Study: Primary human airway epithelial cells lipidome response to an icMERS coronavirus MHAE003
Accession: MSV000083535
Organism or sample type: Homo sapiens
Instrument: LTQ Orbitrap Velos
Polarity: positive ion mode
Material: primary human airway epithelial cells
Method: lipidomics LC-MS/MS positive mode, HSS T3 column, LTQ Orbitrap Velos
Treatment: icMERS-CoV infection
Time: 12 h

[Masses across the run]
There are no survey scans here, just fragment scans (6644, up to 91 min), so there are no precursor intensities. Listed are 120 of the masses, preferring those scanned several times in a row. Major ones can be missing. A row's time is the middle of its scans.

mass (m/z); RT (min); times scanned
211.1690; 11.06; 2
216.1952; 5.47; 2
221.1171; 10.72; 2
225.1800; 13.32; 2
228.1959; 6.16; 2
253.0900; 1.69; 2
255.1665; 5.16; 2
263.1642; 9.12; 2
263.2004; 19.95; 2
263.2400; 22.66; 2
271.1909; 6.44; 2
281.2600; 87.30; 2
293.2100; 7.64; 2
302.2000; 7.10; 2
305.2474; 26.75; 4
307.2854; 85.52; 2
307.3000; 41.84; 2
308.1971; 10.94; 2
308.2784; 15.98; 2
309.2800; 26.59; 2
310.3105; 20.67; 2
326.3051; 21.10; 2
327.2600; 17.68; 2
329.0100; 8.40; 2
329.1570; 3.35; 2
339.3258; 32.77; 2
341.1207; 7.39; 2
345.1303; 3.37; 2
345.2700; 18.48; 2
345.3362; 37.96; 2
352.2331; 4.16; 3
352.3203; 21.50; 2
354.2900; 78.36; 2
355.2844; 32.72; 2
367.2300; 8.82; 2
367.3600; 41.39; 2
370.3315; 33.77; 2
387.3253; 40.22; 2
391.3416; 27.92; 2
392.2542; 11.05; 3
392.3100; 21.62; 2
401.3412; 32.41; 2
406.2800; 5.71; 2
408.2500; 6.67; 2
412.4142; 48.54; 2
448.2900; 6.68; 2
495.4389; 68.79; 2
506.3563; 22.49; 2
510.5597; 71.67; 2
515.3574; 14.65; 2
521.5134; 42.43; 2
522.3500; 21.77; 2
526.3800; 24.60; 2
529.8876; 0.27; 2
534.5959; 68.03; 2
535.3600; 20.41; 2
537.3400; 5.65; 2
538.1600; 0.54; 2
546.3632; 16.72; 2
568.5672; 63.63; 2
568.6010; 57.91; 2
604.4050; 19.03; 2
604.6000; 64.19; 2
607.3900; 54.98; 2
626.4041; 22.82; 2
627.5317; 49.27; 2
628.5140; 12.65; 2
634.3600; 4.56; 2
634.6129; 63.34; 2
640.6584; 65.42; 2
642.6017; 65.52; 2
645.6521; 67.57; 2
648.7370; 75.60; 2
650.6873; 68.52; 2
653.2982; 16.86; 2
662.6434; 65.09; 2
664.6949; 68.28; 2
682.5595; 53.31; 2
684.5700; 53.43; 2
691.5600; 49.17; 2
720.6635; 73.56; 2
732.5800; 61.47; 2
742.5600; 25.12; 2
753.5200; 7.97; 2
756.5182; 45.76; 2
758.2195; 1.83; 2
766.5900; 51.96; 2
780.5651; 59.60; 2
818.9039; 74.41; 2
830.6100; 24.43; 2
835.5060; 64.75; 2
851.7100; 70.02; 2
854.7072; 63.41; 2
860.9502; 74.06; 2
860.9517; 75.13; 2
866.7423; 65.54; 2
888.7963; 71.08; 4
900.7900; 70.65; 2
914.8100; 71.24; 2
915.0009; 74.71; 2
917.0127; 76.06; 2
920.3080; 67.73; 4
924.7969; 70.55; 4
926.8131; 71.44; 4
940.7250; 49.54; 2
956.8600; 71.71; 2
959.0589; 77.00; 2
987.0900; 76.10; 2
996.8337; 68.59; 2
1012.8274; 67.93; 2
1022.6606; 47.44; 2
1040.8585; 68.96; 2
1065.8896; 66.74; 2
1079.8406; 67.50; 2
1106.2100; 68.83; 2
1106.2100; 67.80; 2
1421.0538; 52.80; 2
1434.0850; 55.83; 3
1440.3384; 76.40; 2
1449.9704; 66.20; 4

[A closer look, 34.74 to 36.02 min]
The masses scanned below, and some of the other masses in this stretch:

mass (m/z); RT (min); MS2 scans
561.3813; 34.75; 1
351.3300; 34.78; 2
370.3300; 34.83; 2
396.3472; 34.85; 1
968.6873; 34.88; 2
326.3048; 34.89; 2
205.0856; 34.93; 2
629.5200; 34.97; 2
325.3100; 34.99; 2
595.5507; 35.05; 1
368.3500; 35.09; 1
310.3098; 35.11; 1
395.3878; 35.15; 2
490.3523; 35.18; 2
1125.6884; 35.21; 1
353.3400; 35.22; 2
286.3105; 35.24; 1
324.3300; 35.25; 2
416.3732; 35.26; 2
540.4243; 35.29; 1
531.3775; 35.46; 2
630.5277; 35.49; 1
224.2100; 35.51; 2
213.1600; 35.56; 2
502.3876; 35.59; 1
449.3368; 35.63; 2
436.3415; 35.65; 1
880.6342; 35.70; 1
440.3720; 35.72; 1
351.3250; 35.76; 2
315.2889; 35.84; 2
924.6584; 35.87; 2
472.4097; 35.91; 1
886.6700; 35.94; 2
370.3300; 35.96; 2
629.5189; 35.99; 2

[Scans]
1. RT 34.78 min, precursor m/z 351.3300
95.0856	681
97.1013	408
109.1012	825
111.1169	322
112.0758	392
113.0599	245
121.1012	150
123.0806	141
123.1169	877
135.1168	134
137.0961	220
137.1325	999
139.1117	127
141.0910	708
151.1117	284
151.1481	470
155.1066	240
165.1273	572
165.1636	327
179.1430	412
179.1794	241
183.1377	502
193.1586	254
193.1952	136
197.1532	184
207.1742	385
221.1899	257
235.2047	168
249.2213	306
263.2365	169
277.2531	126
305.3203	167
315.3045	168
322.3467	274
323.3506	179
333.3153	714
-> Fragments with one fitting formula: 151.1481 C11H19+, 137.1325 C10H17+, 135.1168 C10H15+, 123.1169 C9H15+, 123.0806 C8H11O+, 121.1012 C9H13+, 113.0599 C6H9O2+, 111.1169 C8H15+, 109.1012 C8H13+, 97.1013 C7H13+, 95.0856 C7H11+.

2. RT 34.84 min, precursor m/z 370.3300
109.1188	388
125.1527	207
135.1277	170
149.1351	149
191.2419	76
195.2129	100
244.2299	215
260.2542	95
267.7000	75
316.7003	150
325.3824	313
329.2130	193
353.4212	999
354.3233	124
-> Composition C22H44NO3+; not identified further. This scan alone may not settle the call. Much of the strong signal is not assigned to this ion.

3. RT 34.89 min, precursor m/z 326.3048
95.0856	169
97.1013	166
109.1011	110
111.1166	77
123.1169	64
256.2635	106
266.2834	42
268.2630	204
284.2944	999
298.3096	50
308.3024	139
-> Likely formula C20H39NO2 ([M+H]+, ion C20H40NO2+).
Peaks: 298.3096 = C19H40NO+ (CO lost); 284.2944 = C18H38NO+ (C2H2O lost); 268.2630 = C17H34NO+ (C3H6O lost); 266.2834 = C18H36N+ (C2H4O2 lost); 256.2635 = C16H34NO+ (C4H6O lost); 123.1169 = C9H15+; 111.1166 = C8H15+; 109.1011 = C8H13+; 97.1013 = C7H13+; 95.0856 = C7H11+

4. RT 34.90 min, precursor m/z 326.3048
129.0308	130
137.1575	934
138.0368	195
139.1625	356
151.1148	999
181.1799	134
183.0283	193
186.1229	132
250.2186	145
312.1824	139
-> Composition C20H40NO2+; not identified further. Much of the strong signal is not assigned to this ion.

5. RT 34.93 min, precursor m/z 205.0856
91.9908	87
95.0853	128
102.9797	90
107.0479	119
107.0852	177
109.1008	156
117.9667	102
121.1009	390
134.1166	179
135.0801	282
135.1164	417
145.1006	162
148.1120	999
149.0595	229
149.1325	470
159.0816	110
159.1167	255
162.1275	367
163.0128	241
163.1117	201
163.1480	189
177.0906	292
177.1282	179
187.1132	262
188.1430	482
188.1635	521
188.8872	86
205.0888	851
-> Best ion formula, uncertain: C12H13O3+. The call may need more than this one scan.

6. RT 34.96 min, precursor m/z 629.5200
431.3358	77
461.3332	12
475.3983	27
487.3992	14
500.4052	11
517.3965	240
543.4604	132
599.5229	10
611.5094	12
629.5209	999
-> Likely inorganic or metal-containing ion. This scan alone may not settle the call.

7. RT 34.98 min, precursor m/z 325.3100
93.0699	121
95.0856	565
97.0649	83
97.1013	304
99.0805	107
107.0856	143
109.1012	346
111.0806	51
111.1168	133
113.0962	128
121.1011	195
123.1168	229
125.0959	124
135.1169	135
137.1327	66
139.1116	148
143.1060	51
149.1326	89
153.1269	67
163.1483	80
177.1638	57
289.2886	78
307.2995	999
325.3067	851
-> Likely formula C21H40O2 ([M+H]+, ion C21H41O2+).
Peaks: 325.3067 = C21H41O2+ precursor; 307.2995 = C21H39O+ (H2O lost); 289.2886 = C21H37+ (2 H2O lost); 177.1638 = C13H21+; 163.1483 = C12H19+; 153.1269 = C10H17O+; 149.1326 = C11H17+; 143.1060 = C8H15O2+; 139.1116 = C9H15O+; 137.1327 = C10H17+; 135.1169 = C10H15+; 125.0959 = C8H13O+; 123.1168 = C9H15+; 121.1011 = C9H13+; 113.0962 = C7H13O+; 111.1168 = C8H15+; 111.0806 = C7H11O+; 109.1012 = C8H13+; 107.0856 = C8H11+; 99.0805 = C6H11O+; 97.1013 = C7H13+; 97.0649 = C6H9O+; 95.0856 = C7H11+; 93.0699 = C7H9+

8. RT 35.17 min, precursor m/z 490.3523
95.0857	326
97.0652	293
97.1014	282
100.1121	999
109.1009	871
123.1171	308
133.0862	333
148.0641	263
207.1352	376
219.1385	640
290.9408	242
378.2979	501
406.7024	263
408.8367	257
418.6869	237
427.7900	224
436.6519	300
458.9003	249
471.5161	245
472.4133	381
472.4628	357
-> Best ion formula, uncertain: C29H48NO5+.
Chance of each structure for C29H47NO5 [M+H]+: COC(=O)OC1CCC2(C)C(=C([N+](=O)[O-])CC3C2CCC2(C)C(C(C)CCCC(C)C)CCC32)C1 (0.16); other (0.84)
Peaks: 378.2979 = C23H40NO3+; 219.1385 = C14H19O2+; 123.1171 = C9H15+; 109.1009 = C8H13+; 100.1121 = C6H14N+; 97.1014 = C7H13+; 97.0652 = C6H9O+; 95.0857 = C7H11+

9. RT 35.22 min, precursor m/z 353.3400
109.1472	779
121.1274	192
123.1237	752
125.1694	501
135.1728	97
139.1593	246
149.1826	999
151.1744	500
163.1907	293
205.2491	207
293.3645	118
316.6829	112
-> Composition C23H45O2+; not identified further. This scan alone may not settle the call. Much of the strong signal is not assigned to this ion.

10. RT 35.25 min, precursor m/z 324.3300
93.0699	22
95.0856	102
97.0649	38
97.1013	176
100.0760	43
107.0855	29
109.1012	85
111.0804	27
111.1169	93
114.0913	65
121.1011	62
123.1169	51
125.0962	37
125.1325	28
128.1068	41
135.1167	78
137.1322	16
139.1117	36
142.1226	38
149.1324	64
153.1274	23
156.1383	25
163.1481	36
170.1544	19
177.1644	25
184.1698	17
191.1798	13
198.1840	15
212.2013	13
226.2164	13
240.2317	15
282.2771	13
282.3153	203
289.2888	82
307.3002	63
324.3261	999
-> Fragments with one fitting formula: 123.1169 C9H15+, 121.1011 C9H13+, 111.1169 C8H15+, 109.1012 C8H13+, 107.0855 C8H11+, 100.0760 C5H10NO+, 97.1013 C7H13+, 97.0649 C6H9O+, 95.0856 C7H11+, 93.0699 C7H9+.

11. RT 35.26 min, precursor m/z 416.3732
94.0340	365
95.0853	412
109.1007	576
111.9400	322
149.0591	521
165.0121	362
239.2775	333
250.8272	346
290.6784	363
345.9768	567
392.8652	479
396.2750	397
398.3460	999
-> Best ion formula, uncertain: C24H50NO4+.

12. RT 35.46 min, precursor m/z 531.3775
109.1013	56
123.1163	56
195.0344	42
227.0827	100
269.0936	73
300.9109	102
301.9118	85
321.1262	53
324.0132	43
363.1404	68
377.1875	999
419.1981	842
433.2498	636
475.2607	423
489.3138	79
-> Fragments with one fitting formula: 123.1163 C9H15+, 109.1013 C8H13+.

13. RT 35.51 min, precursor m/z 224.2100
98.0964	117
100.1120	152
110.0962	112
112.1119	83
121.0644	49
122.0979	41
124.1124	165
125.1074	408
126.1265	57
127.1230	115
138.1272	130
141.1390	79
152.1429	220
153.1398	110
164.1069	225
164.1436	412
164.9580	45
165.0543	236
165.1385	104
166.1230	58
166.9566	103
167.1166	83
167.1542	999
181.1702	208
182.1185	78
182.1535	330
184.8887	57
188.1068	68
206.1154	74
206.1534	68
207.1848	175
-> Precursor loses NH3 to 207.1848. Fragments with one fitting formula: 152.1429 C10H18N+, 138.1272 C9H16N+, 112.1119 C7H14N+, 110.0962 C7H12N+, 100.1120 C6H14N+.

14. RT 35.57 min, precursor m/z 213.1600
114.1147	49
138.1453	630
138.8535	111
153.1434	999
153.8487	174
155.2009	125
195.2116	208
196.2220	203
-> Composition C11H21N2O2+; not identified further. This scan alone may not settle the call. Much of the strong signal is not assigned to this ion.

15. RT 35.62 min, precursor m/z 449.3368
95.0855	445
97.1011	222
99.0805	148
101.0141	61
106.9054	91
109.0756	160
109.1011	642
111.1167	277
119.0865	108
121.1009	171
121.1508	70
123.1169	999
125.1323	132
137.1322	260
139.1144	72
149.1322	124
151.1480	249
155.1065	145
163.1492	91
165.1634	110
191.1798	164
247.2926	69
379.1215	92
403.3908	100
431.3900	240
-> Candidate ion formulas, none certain: C26H45N2O4+ 0.63. Top candidate: [M+H]+ of C26H44N2O4. Assuming C26H45N2O4+: fragments: 191.1798 C14H23+, 165.1634 C12H21+, 155.1065 C9H15O2+, 151.1480 C11H19+, 149.1322 C11H17+, 137.1322 C10H17+, 125.1323 C9H17+, 123.1169 C9H15+, 121.1009 C9H13+, 119.0865 C9H11+, 111.1167 C8H15+, 109.1011 C8H13+, 109.0756 C6H9N2+, 99.0805 C6H11O+, 97.1011 C7H13+, 95.0855 C7H11+.

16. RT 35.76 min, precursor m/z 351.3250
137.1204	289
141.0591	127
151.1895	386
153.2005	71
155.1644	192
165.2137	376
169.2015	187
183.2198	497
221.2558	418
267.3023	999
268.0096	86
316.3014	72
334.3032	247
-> Composition C23H43O2+; not identified further. This scan alone may not settle the call. Much of the strong signal is not assigned to this ion.

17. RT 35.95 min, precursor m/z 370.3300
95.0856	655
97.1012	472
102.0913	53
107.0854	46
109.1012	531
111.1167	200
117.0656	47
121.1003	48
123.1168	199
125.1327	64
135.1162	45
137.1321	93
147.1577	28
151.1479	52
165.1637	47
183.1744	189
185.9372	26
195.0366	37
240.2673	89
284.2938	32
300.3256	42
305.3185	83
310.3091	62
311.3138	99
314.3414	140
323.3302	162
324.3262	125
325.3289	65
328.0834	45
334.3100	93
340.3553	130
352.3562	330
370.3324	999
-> [M+H]+ of C22H43NO3; a weak lead is Gly-C20:0, CCCCCCCCCCCCCCCCCCCC(=O)NCC(=O)O or something close to it.
Peaks: 370.3324 = C22H44NO3+ precursor; 334.3100 = C22H40NO+ (2 H2O lost); 324.3262 = C21H42NO+ (CH2O2 lost); 314.3414 = C20H44NO+ (C2O2 lost); 310.3091 = C20H40NO+ (C2H4O2 lost); 300.3256 = C19H42NO+ (C3H2O2 lost); 284.2938 = C18H38NO+ (C4H6O2 lost); 240.2673 = C16H34N+; 183.1744 = C12H23O+; 165.1637 = C12H21+; 151.1479 = C11H19+; 137.1321 = C10H17+; 135.1162 = C10H15+; 125.1327 = C9H17+; 123.1168 = C9H15+; 121.1003 = C9H13+; 111.1167 = C8H15+; 109.1012 = C8H13+; 107.0854 = C8H11+; 102.0913 = C5H12NO+; 97.1012 = C7H13+; 95.0856 = C7H11+

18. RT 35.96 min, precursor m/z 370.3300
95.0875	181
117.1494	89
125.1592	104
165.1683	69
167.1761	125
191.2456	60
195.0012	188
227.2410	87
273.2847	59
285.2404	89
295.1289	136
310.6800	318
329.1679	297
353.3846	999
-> Composition C22H44NO3+; not identified further. This scan alone may not settle the call. Much of the strong signal is not assigned to this ion.

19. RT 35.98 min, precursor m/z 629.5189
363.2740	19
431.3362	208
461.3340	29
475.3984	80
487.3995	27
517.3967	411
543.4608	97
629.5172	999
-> Likely inorganic or metal-containing ion. This scan alone may not settle the call.

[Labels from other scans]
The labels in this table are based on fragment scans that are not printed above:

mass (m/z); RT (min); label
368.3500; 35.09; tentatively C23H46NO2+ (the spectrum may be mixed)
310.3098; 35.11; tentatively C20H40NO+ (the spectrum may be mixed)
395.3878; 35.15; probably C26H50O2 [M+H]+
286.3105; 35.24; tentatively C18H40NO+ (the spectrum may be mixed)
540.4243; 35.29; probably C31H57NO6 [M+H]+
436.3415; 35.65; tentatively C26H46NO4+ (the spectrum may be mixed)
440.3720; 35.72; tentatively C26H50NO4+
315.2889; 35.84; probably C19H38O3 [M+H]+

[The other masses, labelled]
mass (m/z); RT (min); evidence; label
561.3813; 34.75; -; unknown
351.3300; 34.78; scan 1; unknown
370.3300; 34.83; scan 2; probably C22H44NO3+ (the spectrum may be mixed)
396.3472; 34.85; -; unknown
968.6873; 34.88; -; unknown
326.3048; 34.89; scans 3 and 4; probably C20H39NO2 [M+H]+
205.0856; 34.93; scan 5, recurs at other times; tentatively C12H13O3+ (perhaps background, or a peak's tail)
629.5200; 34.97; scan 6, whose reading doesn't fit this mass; unknown
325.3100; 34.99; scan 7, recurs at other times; probably C21H40O2 [M+H]+ (perhaps background, or a peak's tail)
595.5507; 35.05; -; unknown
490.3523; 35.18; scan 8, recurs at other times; tentatively C29H48NO5+ (perhaps background, or a peak's tail)
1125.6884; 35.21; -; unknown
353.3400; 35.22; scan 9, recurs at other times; probably C23H45O2+ (the spectrum may be mixed) (perhaps background, or a peak's tail)
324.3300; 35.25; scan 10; unknown
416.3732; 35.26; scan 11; tentatively C24H50NO4+
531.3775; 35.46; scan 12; unknown
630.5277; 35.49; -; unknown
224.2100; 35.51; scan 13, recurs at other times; unknown (perhaps background, or a peak's tail)
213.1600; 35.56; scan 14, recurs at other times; probably C11H21N2O2+ (the spectrum may be mixed) (perhaps background, or a peak's tail)
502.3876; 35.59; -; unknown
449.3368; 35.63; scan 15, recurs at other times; unknown (perhaps background, or a peak's tail)
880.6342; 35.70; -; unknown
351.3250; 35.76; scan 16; probably C23H43O2+ (the spectrum may be mixed)
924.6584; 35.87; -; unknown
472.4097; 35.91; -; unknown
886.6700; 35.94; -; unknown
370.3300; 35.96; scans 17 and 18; tentatively Gly-C20:0 or an isomer, C22H43NO3 [M+H]+
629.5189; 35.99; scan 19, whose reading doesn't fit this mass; unknown